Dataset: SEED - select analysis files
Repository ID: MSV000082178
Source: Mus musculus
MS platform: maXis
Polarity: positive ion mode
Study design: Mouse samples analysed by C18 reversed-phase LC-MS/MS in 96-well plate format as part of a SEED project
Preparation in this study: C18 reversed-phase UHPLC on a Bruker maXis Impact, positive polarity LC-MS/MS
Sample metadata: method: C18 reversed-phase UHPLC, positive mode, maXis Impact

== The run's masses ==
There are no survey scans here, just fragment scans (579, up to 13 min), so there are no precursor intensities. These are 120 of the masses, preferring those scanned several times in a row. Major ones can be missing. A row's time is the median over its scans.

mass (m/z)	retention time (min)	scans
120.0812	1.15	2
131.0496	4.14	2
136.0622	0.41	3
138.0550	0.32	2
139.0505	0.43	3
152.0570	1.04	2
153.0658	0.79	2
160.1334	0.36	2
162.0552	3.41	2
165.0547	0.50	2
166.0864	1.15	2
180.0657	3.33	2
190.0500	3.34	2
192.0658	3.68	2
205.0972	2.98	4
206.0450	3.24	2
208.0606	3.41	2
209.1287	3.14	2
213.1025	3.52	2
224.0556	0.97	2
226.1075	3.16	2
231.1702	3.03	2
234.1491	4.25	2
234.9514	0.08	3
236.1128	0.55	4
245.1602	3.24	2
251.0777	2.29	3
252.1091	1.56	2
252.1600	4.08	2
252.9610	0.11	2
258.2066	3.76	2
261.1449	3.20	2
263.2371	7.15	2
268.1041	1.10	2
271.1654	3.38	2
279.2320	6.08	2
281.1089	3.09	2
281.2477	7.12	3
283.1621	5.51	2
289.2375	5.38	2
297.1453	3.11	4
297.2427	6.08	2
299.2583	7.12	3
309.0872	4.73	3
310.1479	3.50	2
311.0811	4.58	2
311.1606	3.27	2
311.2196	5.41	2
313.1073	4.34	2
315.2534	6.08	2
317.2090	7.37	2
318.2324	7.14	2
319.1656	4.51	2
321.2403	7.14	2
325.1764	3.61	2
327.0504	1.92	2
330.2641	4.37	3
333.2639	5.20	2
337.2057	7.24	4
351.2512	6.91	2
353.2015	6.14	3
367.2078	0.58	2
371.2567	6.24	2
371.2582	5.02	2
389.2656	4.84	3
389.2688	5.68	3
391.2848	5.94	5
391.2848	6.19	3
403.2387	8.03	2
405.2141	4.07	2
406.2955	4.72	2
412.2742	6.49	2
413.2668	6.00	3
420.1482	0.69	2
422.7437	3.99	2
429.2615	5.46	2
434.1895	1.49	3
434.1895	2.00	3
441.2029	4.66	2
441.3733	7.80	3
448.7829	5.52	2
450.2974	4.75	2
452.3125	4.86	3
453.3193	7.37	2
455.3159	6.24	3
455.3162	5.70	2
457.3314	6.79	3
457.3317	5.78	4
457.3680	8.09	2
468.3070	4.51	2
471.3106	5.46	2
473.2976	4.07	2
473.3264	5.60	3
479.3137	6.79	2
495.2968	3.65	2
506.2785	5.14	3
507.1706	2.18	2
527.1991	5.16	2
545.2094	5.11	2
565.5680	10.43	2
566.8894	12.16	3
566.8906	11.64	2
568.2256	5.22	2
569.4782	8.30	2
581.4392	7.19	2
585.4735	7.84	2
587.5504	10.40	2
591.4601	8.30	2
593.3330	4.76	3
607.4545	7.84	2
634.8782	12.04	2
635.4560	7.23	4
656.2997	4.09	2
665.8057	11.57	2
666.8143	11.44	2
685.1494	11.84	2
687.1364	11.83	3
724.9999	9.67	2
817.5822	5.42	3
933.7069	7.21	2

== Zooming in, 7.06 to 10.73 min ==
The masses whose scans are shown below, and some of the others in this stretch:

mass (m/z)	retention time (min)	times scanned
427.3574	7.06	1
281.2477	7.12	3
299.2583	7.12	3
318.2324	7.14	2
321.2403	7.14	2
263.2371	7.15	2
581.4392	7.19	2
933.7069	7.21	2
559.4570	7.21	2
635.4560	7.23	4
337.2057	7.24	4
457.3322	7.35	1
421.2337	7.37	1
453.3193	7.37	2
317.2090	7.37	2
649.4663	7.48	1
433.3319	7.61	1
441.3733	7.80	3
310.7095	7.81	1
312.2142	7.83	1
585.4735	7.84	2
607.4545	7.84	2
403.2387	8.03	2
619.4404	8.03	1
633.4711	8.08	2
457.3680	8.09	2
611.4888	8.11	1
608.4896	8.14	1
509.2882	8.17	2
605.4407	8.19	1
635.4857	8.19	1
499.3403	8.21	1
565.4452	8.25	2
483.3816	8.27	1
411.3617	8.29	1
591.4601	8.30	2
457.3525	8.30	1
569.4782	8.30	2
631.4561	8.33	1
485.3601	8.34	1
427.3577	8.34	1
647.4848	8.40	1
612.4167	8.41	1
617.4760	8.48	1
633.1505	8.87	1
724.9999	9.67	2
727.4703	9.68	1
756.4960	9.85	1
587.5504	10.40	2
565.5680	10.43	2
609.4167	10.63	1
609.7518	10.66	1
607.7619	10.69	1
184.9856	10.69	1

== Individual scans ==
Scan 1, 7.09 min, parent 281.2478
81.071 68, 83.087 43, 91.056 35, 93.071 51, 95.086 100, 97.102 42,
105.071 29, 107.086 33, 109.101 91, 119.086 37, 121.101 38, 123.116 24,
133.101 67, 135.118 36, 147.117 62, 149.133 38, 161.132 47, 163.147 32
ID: Composition C18H33O2+; not identified further. Likely class: Fatty Acyls.
Peak formulas, by exact mass:
  93.071 = C7H9+
  95.086 = C7H11+
  97.102 = C7H13+
  105.071 = C8H9+
  107.086 = C8H11+
  109.101 = C8H13+
  119.086 = C9H11+
  121.101 = C9H13+
  133.101 = C10H13+
  135.118 = C10H15+
  147.117 = C11H15+
  149.133 = C11H17+

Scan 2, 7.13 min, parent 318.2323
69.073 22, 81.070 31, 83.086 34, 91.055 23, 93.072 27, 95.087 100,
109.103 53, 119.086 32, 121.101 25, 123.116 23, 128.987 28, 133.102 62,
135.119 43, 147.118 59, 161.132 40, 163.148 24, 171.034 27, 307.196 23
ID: Low-mass fragments fit 91.055 C7H7+, 83.086 C6H11+, 81.070 C6H9+. Often a marker: 91.055 (benzyl or tropylium); isomers are possible. No confident formula. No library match.

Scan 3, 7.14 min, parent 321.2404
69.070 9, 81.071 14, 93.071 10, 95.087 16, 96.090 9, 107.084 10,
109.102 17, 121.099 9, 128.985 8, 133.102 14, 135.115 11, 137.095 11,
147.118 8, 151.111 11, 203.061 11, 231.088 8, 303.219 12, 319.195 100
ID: Composition C18H34NaO3+; not identified further. Another ion of the same compound would help confirm this.

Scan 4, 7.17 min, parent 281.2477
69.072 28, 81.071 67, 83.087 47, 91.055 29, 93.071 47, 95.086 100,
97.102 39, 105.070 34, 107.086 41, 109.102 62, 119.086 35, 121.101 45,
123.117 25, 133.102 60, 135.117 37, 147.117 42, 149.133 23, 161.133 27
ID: Composition C18H33O2+; not identified further. Likely class: Fatty Acyls.
Peak formulas, by exact mass:
  91.055 = C7H7+
  93.071 = C7H9+
  95.086 = C7H11+
  97.102 = C7H13+
  105.070 = C8H9+
  107.086 = C8H11+
  109.102 = C8H13+
  119.086 = C9H11+
  121.101 = C9H13+
  123.117 = C9H15+
  133.102 = C10H13+
  135.117 = C10H15+
  147.117 = C11H15+
  149.133 = C11H17+

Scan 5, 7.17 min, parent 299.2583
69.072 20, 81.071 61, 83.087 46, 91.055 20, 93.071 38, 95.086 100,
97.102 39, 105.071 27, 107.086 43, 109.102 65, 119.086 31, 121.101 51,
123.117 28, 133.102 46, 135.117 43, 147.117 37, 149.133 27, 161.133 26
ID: A weak lead: FA 18:1;O, C18H34O3, [M+H]+.
Peak formulas, by exact mass:
  91.055 = C7H7+
  93.071 = C7H9+
  95.086 = C7H11+
  97.102 = C7H13+
  105.071 = C8H9+
  107.086 = C8H11+
  109.102 = C8H13+
  119.086 = C9H11+
  121.101 = C9H13+
  123.117 = C9H15+
  133.102 = C10H13+
  135.117 = C10H15+
  147.117 = C11H15+
  149.133 = C11H17+
  161.133 = C12H17+

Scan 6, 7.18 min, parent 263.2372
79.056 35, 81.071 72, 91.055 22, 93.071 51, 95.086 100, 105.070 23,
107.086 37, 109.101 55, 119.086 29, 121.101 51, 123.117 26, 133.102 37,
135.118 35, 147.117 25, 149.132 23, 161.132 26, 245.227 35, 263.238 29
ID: Appears at about the same time as scan 5, and the two masses fit one molecule, C18H34O3, as [M+H]+ there and [M+H-2H2O]+ here. So this ion is probably C18H31O+.
Peak formulas, by exact mass:
  81.071 = C6H9+
  91.055 = C7H7+
  93.071 = C7H9+
  95.086 = C7H11+
  105.070 = C8H9+
  107.086 = C8H11+
  109.101 = C8H13+
  119.086 = C9H11+
  121.101 = C9H13+
  123.117 = C9H15+
  133.102 = C10H13+
  135.118 = C10H15+
  147.117 = C11H15+
  149.132 = C11H17+
  161.132 = C12H17+
  245.227 = C18H29+ (H2O lost)
  263.238 = C18H31O+ (precursor)

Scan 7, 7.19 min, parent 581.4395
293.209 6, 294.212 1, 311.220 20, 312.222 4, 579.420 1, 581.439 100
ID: Ion C32H62NaO7+, likely [M+Na]+ of C32H62O7; structure open.
Peak formulas, by exact mass:
  293.209 = C16H30NaO3+
  311.220 = C16H32NaO4+
  581.439 = C32H62NaO7+ (precursor)

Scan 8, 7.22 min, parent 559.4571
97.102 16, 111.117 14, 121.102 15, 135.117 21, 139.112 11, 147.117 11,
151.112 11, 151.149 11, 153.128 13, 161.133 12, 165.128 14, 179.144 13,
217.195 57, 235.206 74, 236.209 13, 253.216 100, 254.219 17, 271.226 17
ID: Comes out with scan 7, and the two masses fit one molecule, C32H62O7, as [M+Na]+ there and [M+H]+ here. That would make the ion C32H63O7+.
Peak formulas, by exact mass:
  97.102 = C7H13+
  111.117 = C8H15+
  121.102 = C9H13+
  135.117 = C10H15+
  139.112 = C9H15O+
  147.117 = C11H15+
  151.112 = C10H15O+
  151.149 = C11H19+
  153.128 = C10H17O+
  161.133 = C12H17+
  165.128 = C11H17O+
  179.144 = C12H19O+
  217.195 = C16H25+
  235.206 = C16H27O+
  253.216 = C16H29O2+
  271.226 = C16H31O3+

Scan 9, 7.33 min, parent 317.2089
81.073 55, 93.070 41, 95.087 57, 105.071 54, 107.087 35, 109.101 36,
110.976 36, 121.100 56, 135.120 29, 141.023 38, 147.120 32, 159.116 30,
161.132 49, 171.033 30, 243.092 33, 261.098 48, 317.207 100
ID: Tentative composition C18H30NaO3+. A better scan would help confirm this.

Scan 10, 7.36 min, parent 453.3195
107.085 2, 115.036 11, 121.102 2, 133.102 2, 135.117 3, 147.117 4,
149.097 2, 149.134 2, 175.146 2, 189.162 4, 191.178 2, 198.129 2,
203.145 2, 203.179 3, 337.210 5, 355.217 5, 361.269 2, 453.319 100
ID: [M+Na]+ of C24H46O6; a weak lead is Sorbitan stearate, CCCCCCCCCCCCCCCCCC(=O)OCC(O)C1OCC(O)C1O or something close to it. Likely class: Fatty Acyls. A better scan would help confirm this.
Peak formulas, by exact mass:
  107.085 = C8H11+
  115.036 = C3H8NaO3+
  121.102 = C9H13+
  133.102 = C10H13+
  135.117 = C10H15+
  147.117 = C11H15+
  149.097 = C10H13O+
  453.319 = C24H46NaO6+ (precursor)

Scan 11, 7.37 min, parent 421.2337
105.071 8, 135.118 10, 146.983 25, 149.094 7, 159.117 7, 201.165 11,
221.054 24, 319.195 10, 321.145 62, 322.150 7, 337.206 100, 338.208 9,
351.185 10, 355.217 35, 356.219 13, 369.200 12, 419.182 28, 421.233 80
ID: Composition C18H39NaO7P+; not identified further.

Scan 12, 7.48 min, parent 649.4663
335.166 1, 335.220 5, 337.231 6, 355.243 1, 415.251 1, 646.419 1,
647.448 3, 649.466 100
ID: Tentative composition C36H66NaO8+. Another ion of the same compound would help confirm this.

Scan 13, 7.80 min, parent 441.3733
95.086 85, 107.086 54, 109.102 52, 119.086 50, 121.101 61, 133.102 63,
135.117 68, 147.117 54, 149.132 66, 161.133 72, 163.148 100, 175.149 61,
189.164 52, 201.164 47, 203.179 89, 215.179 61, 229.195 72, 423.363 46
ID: [M+H]+ of Soyaspongenol C (C30H48O2); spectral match. CC1(C)C=CC2(C)CCC3(C)C(=CCC4C5(C)CCC(O)C(C)(CO)C5CCC43C)C2C1. (Lipids and lipid-like molecules / Prenol lipids).
Peak formulas, by exact mass:
  95.086 = C7H11+
  107.086 = C8H11+
  109.102 = C8H13+
  119.086 = C9H11+
  121.101 = C9H13+
  133.102 = C10H13+
  135.117 = C10H15+
  147.117 = C11H15+
  149.132 = C11H17+
  161.133 = C12H17+
  163.148 = C12H19+
  175.149 = C13H19+
  189.164 = C14H21+
  201.164 = C15H21+
  203.179 = C15H23+
  215.179 = C16H23+
  229.195 = C17H25+
  423.363 = C30H47O+ (H2O lost)

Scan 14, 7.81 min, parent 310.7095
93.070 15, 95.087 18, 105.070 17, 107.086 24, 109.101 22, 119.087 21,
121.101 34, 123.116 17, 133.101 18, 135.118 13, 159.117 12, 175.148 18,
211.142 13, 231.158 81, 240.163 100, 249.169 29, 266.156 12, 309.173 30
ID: Low-mass fragments fit 109.101 C8H13+, 107.086 C8H11+, 105.070 C8H9+, 93.070 C7H9+. No confident formula. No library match.

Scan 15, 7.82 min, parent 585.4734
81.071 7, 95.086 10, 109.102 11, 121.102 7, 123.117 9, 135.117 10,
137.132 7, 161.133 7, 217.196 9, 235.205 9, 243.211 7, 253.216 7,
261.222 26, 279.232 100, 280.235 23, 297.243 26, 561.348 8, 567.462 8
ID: Tentative composition C34H65O7+.
Peak formulas, by exact mass:
  95.086 = C7H11+
  109.102 = C8H13+
  121.102 = C9H13+
  123.117 = C9H15+
  135.117 = C10H15+
  137.132 = C10H17+
  161.133 = C12H17+
  217.196 = C16H25+
  243.211 = C18H27+
  261.222 = C18H29O+
  279.232 = C18H31O2+
  297.243 = C18H33O3+
  567.462 = C34H63O6+ (H2O lost)

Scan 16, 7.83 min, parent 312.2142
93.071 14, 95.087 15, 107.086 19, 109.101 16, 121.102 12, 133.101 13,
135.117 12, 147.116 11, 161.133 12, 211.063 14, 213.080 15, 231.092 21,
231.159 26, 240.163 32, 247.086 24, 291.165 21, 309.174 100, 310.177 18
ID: Low-mass fragments fit 109.101 C8H13+, 107.086 C8H11+. No confident formula. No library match.

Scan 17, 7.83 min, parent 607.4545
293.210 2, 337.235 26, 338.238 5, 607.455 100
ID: Tentative composition C34H64NaO7+.
Peak formulas, by exact mass:
  293.210 = C16H30NaO3+
  337.235 = C18H34NaO4+
  607.455 = C34H64NaO7+ (precursor)

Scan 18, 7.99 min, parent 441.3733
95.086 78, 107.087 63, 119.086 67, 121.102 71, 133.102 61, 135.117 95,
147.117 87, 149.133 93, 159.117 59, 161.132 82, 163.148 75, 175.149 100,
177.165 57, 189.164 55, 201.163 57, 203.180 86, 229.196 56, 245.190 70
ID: Composition C30H49O2+; not identified further. Likely class: Prenol lipids.
Peak formulas, by exact mass:
  95.086 = C7H11+
  107.087 = C8H11+
  119.086 = C9H11+
  121.102 = C9H13+
  133.102 = C10H13+
  135.117 = C10H15+
  147.117 = C11H15+
  149.133 = C11H17+
  159.117 = C12H15+
  161.132 = C12H17+
  163.148 = C12H19+
  175.149 = C13H19+
  177.165 = C13H21+
  189.164 = C14H21+
  201.163 = C15H21+
  203.180 = C15H23+
  229.196 = C17H25+
  245.190 = C17H25O+

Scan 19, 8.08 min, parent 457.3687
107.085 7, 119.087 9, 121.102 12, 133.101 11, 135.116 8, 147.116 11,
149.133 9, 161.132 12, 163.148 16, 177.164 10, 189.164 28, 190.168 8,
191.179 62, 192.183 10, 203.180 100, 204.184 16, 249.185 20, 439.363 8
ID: [M+H]+ of C30H48O3; a weak lead is Oleanolic acid, CC1(C)CCC2(C(=O)O)CCC3(C)C(=CCC4C5(C)CCC(O)C(C)(C)C5CCC43C)C2C1 or something close to it. Likely class: Prenol lipids.
Structure candidates for C30H48O3 [M+H]+, most likely first:
  Oleanolic acid, CC1(C)CCC2(C(=O)O)CCC3(C)C(=CCC4C5(C)CCC(O)C(C)(C)C5CCC43C)C2C1 0.21
  Ursolic acid, CC1CCC2(C(=O)O)CCC3(C)C(=CCC4C5(C)CCC(O)C(C)(C)C5CCC43C)C2C1C 0.12
  Katonic acid, CC1(C(=O)O)CCC2(C)CCC3(C)C(=CCC4C5(C)CCC(O)C(C)(C)C5CCC43C)C2C1 0.07
  Ursolic acid (Malol), CC1CC(C(=O)O)C2CCC3(C)C(=CCC4C5(C)CCC(O)C(C)(C)C5CCC43C)C2C1C 0.05
  Oleanolic Acid (Caryophyllin), CC1(C)CC(C(=O)O)C2CCC3(C)C(=CCC4C5(C)CCC(O)C(C)(C)C5CCC43C)C2C1 0.05
  none of these 0.50
Peak formulas, by exact mass:
  121.102 = C9H13+
  133.101 = C10H13+
  147.116 = C11H15+
  149.133 = C11H17+
  161.132 = C12H17+
  163.148 = C12H19+
  177.164 = C13H21+
  189.164 = C14H21+
  191.179 = C14H23+
  203.180 = C15H23+
  249.185 = C16H25O2+

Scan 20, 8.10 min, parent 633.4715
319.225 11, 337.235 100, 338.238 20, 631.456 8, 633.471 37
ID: Ion C36H66NaO7+, likely [M+Na]+ of C36H66O7; structure open.
Structure candidates for C36H66O7 [M+Na]+, most likely first:
  CCCCCC=CCC(O)C(O)CCCCCCCC(=O)OC(CCCCCCCC(=O)O)C(O)CC=CCCCCC (in silico) 0.06
  CCCCCC=CCC(O)C(O)CCCCCCCC(=O)OC(CC=CCCCCC)C(O)CCCCCCCC(=O)O (in silico) 0.03
  CCCCCCC(O)CC=CCCCCCCC(O)C(=O)OC(CCCCCCC=CCC(O)CCCCCC)C(=O)O (in silico) 0.03
  none of these 0.88
Peak formulas, by exact mass:
  319.225 = C18H32NaO3+
  337.235 = C18H34NaO4+
  633.471 = C36H66NaO7+ (precursor)

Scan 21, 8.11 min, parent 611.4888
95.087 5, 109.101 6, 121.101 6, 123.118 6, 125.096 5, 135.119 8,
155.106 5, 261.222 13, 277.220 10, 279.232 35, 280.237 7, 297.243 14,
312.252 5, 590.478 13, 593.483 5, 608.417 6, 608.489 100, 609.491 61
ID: Elutes with scan 20, and together they fit one molecule, C36H66O7, as [M+Na]+ there and [M+H]+ here. The ion is then C36H67O7+.

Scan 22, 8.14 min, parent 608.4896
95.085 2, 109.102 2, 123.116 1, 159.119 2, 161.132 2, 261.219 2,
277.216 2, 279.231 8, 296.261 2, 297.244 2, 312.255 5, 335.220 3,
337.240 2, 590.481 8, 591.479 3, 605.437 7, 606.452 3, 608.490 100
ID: Tentative composition C36H66NO6+.

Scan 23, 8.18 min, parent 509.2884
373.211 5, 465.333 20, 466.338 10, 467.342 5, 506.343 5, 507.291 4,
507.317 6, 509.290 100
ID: Tentative composition C29H42NaO6+. Another ion of the same compound would help confirm this.

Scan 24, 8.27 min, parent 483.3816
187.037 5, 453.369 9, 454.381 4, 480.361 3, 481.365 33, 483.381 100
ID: Tentative composition C30H52NaO3+. A better scan would help confirm this.

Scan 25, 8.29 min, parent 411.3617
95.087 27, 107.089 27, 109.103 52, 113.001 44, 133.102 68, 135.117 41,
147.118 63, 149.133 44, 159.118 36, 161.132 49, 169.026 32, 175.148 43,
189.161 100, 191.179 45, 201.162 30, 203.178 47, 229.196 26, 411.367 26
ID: Tentative composition C29H47O+. A better scan would help confirm this.

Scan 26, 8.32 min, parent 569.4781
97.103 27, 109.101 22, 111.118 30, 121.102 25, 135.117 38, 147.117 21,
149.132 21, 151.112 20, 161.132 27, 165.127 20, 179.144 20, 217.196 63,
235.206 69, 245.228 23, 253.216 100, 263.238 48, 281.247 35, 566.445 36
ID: Ranked ion formulas (unconfirmed): C34H65O6+, score 0.82. If right, neutral C34H64O6, [M+H]+. If C34H65O6+: peaks explained: 281.247 C18H33O2+, 263.238 C18H31O+, 253.216 C16H29O2+, 245.228 C18H29+, 235.206 C16H27O+, 217.196 C16H25+, 179.144 C12H19O+, 165.127 C11H17O+, 161.132 C12H17+, 151.112 C10H15O+, 149.132 C11H17+, 147.117 C11H15+, 135.117 C10H15+, 121.102 C9H13+, 111.118 C8H15+, 109.101 C8H13+. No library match.

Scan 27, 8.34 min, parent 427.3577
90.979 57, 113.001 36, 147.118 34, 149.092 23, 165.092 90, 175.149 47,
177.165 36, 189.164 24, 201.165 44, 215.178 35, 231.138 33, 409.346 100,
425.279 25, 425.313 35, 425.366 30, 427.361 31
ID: Tentative composition C29H47O2+.
Structure candidates for C29H46O2 [M+H]+, most likely first:
  (3beta,23E)-3-Hydroxy-27-norcycloart-23-en-25-one, CC(=O)C=CCC(C)C1CCC2(C)C3CCC4C(C)(C)C(O)CCC45CC35CCC12C 0.10
  CC1C(O)CCC2(C)C1CCC1(C)C2CC=C2C3CC(C)(C)CCC3(C=O)CCC21C 0.04
  zymosterol intermediate 1c, CC(=O)C1C(O)CCC2(C)C3=C(CCC12)C1CCC(C(C)CCC=C(C)C)C1(C)CC3 0.03
  none of these 0.83
Peak formulas, by exact mass:
  165.092 = C10H13O2+
  175.149 = C13H19+
  177.165 = C13H21+
  189.164 = C14H21+
  231.138 = C15H19O2+
  409.346 = C29H45O+ (H2O lost)
  427.361 = C29H47O2+ (precursor)

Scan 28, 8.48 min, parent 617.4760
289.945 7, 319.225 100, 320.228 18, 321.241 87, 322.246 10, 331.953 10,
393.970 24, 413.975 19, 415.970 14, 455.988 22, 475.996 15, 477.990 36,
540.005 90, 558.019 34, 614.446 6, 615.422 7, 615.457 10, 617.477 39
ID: Tentative composition C36H66NaO6+. A better scan would help confirm this. Much of the strong signal is not assigned to this ion.

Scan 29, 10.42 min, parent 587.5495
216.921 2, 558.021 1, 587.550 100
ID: Composition C36H72N2NaO2+; not identified further. Another ion of the same compound would help confirm this.

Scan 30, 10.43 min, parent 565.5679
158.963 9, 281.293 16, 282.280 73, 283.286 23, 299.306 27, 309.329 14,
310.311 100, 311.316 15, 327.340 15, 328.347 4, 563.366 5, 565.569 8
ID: [M+H]+ of C36H72N2O2; a weak lead is N-[2-(hexadecanoylamino)ethyl]octadecanamide, CCCCCCCCCCCCCCCCCC(=O)NCCNC(=O)CCCCCCCCCCCCCCC or something close to it. A better scan would help confirm this.
Peak formulas, by exact mass:
  282.280 = C18H36NO+
  299.306 = C18H39N2O+
  310.311 = C20H40NO+
  565.569 = C36H73N2O2+ (precursor)

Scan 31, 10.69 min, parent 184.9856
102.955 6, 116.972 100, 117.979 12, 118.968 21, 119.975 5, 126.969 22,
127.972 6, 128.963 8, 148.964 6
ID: Likely inorganic or metal-containing ion.

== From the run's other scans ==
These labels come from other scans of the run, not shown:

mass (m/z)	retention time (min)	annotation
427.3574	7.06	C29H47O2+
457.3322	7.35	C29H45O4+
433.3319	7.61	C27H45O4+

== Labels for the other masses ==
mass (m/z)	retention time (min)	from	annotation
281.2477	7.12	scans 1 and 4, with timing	probably [M+H-H2O]+ of the molecule that gives 299.2583 (tentatively FA 18:1;O)
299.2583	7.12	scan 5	tentatively FA 18:1;O, C18H34O3 [M+H]+
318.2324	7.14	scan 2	not assigned
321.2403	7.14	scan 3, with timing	probably [M+Na]+ of the molecule that gives 299.2583 (tentatively FA 18:1;O)
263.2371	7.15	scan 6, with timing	probably [M+H-2H2O]+ of the molecule that gives 299.2583 (tentatively FA 18:1;O)
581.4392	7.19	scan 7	probably C32H62O7 [M+Na]+
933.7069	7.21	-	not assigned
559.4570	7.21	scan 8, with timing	probably [M+H]+ of the molecule that gives 581.4392 (C32H62O7)
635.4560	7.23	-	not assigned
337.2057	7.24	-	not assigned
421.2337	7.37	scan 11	probably C18H39NaO7P+
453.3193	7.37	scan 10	tentatively Sorbitan stearate or an isomer, C24H46O6 [M+Na]+, usually a lab contaminant
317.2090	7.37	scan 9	tentatively C18H30NaO3+
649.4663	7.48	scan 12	tentatively C36H66NaO8+
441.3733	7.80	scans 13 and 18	putatively Soyaspongenol C, C30H48O2 [M+H]+
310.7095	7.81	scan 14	not assigned
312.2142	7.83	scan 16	not assigned
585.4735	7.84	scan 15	tentatively C34H65O7+
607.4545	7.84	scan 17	tentatively C34H64NaO7+
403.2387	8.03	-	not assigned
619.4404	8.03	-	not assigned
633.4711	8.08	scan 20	probably C36H66O7 [M+Na]+
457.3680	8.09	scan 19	tentatively Oleanolic acid or an isomer, C30H48O3 [M+H]+
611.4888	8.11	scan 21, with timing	probably [M+H]+ of the molecule that gives 633.4711 (C36H66O7)
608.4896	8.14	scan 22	tentatively C36H66NO6+
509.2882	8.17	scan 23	tentatively C29H42NaO6+
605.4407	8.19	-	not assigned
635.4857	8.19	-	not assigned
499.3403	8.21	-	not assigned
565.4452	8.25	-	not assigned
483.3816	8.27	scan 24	tentatively C30H52NaO3+
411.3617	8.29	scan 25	tentatively C29H47O+
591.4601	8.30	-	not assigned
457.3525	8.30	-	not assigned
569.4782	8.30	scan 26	not assigned
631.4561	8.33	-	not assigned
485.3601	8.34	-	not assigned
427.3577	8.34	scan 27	tentatively C29H47O2+
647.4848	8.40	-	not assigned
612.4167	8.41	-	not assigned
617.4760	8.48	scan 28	tentatively C36H66NaO6+ (the spectrum may be mixed)
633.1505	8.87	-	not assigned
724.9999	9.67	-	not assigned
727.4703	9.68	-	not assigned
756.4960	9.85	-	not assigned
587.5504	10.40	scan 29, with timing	probably [M+Na]+ of the molecule that gives 565.5680 (tentatively N-[2-(hexadecanoylamino)ethyl]octadecanamide or an isomer), usually a lab contaminant
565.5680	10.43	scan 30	tentatively N-[2-(hexadecanoylamino)ethyl]octadecanamide or an isomer, C36H72N2O2 [M+H]+, usually a lab contaminant
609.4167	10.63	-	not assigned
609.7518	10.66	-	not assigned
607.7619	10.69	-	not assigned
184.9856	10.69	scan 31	probably an inorganic or metal-containing ion

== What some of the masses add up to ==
- At 7.12 min, 4 masses probably come from one molecule, tentatively FA 18:1;O (C18H34O3): 299.2583 [M+H]+, 321.2403 [M+Na]+, 281.2477 [M+H-H2O]+ and 263.2371 [M+H-2H2O]+.
- At 7.19 min, 2 masses probably come from one molecule, C32H62O7: 581.4392 [M+Na]+ and 559.4570 [M+H]+.
- At 8.08 min, 2 masses probably come from one molecule, C36H66O7: 633.4711 [M+Na]+ and 611.4888 [M+H]+.
- At 10.43 min, 2 masses probably come from one molecule, tentatively N-[2-(hexadecanoylamino)ethyl]octadecanamide or an isomer (C36H72N2O2), usually a lab contaminant: 565.5680 [M+H]+ and 587.5504 [M+Na]+.